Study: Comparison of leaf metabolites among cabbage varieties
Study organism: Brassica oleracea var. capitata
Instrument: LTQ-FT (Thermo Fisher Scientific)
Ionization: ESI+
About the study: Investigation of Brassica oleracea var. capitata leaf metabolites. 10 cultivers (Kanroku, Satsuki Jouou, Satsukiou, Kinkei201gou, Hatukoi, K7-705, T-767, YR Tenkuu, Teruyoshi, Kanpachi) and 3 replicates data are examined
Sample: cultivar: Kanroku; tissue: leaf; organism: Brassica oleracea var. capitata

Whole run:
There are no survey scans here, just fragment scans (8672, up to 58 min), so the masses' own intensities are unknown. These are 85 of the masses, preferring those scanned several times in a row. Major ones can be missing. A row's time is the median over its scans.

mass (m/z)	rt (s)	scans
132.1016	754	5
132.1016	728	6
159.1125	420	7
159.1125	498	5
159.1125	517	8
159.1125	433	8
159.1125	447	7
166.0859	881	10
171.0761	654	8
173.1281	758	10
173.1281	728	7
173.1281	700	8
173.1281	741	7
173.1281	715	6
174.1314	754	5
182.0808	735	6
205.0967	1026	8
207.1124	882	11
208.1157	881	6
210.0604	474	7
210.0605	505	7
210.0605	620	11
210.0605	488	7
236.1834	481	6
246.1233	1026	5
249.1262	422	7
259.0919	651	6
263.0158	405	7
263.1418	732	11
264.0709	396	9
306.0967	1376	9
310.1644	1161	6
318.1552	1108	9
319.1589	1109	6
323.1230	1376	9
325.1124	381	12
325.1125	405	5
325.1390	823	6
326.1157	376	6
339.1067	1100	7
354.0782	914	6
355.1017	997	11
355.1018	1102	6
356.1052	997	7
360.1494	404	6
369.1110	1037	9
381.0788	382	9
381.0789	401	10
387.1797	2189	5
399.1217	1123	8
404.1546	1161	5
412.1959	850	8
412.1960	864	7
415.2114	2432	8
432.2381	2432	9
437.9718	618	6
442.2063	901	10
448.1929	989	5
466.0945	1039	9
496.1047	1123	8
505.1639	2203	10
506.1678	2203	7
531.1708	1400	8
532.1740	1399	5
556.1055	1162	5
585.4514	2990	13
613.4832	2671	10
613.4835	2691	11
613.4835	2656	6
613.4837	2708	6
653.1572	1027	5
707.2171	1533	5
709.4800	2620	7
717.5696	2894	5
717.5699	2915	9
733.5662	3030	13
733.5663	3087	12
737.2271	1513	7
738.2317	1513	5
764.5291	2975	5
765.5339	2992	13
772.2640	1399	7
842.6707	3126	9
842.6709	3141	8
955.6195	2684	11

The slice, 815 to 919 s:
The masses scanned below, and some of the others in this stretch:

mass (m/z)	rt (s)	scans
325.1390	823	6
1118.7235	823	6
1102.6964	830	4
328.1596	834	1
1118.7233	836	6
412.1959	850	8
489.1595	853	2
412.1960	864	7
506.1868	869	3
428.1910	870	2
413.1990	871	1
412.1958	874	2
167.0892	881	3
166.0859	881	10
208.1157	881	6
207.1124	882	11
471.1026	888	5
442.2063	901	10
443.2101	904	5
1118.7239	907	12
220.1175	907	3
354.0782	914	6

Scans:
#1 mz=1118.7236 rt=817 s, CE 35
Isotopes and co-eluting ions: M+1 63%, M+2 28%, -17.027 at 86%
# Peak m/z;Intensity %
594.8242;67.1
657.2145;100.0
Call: Tentative composition C60H96N9O11+. This ion alone may not settle the call. (p = 0.79)

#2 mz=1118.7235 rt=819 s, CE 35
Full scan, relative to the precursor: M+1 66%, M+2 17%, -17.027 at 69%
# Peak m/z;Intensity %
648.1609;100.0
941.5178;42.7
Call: Tentative composition C60H96N9O11+. This ion alone may not settle the call. Much of the strong signal is not assigned to this ion.

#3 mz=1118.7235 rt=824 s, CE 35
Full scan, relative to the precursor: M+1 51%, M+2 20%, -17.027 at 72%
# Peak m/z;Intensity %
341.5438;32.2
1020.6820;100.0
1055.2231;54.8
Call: Tentative composition C60H96N9O11+. This ion alone may not settle the call. (p = 0.80)

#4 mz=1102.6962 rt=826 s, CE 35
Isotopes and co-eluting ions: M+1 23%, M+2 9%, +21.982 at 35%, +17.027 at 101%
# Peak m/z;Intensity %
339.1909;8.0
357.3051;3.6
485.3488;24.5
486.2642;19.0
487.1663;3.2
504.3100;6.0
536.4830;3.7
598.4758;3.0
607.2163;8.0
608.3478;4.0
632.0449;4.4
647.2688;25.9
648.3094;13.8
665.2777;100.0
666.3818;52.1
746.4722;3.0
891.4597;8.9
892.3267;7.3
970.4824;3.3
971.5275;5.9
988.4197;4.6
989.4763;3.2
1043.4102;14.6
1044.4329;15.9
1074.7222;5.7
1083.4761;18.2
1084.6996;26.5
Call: Tentatively Aureobasidin A, CCC(C)C1NC(=O)C2CCCN2C(=O)C(Cc2ccccc2)N(C)C(=O)C(Cc2ccccc2)NC(=O)C(C(C)C)N(C)C(=O)C(C(C)CC)OC(=O)C(C(C)(C)O)N(C)C(=O)C(CC(C)C)NC(=O)C(C(C)C)N(C)C1=O or a related isomer (C60H92N8O11, [M+H]+). The selected precursor is its M+1 isotope peak. (p = 0.52)

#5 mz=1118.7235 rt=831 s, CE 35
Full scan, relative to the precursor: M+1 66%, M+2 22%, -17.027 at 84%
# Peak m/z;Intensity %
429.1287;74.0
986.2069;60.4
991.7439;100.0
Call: Tentative composition C60H96N9O11+. This ion alone may not settle the call. (p = 0.68)

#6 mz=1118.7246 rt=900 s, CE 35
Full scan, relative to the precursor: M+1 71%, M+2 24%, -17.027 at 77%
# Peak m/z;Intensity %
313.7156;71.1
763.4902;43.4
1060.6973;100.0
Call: Tentative composition C60H96N9O11+. This ion alone may not settle the call.

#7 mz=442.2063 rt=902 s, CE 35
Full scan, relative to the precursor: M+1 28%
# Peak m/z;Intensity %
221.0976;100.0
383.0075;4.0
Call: Reads as siloxane background ion. A better scan would help confirm this. (p = 0.93)

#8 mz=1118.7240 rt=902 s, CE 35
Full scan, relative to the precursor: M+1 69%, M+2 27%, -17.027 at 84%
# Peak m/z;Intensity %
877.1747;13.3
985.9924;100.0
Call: Tentative composition C60H96N9O11+. This ion alone may not settle the call. Much of the strong signal is not assigned to this ion.

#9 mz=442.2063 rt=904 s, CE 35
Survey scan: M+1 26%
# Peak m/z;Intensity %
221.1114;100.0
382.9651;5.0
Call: Reads as siloxane background ion. A better scan would help confirm this. (p = 0.93)

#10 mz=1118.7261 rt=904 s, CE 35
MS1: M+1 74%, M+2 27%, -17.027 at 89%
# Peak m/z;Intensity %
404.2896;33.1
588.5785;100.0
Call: Tentative composition C60H96N9O11+. This ion alone may not settle the call. Much of the strong signal is not assigned to this ion.

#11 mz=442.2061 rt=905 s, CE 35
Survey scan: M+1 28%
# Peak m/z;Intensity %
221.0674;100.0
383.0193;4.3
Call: Reads as siloxane background ion. A better scan would help confirm this. (p = 0.93)

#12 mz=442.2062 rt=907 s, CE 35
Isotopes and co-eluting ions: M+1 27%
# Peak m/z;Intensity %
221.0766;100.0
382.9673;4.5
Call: Reads as siloxane background ion. A better scan would help confirm this. (p = 0.93)

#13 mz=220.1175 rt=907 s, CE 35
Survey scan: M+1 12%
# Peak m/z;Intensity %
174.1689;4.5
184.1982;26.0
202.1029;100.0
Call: Ion formula C9H18NO5+; adduct and structure open. A better scan would help confirm this. Much of the strong signal is not assigned to this ion.

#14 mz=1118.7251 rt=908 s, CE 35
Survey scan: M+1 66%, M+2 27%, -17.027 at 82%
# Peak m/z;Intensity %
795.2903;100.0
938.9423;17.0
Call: Tentative composition C60H96N9O11+. This ion alone may not settle the call. Much of the strong signal is not assigned to this ion.

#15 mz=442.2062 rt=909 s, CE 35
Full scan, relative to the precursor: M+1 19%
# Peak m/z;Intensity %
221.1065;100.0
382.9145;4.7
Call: Reads as siloxane background ion. A better scan would help confirm this. (p = 0.93)

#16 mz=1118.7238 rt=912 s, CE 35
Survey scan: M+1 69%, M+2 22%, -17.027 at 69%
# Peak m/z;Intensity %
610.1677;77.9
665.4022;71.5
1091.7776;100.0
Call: Tentative composition C60H96N9O11+. This ion alone may not settle the call. Much of the strong signal is not assigned to this ion.

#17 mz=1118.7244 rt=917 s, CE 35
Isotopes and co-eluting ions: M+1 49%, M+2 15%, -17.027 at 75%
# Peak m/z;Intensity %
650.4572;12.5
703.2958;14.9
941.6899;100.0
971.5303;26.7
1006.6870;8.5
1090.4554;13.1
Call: Tentative composition C60H96N9O11+. This ion alone may not settle the call.

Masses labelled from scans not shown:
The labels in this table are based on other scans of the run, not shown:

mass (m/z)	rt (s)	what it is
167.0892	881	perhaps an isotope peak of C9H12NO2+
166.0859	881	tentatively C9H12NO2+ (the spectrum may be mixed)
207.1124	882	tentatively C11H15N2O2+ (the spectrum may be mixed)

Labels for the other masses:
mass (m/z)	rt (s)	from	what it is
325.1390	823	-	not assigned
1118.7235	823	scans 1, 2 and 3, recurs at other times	tentatively C60H96N9O11+ (perhaps background, or a peak's tail)
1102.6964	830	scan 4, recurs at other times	perhaps an isotope peak of C60H93N8O11+ (perhaps background, or a peak's tail)
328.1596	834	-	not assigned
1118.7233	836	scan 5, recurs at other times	tentatively C60H96N9O11+ (perhaps background, or a peak's tail)
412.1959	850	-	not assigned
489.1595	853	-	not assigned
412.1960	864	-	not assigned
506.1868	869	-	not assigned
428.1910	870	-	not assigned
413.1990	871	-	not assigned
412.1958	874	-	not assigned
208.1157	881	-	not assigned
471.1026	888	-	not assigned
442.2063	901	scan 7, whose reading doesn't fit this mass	not assigned
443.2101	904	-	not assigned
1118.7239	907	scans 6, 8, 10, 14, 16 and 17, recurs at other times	tentatively C60H96N9O11+ (perhaps background, or a peak's tail)
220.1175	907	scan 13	probably C9H18NO5+ (the spectrum may be mixed)
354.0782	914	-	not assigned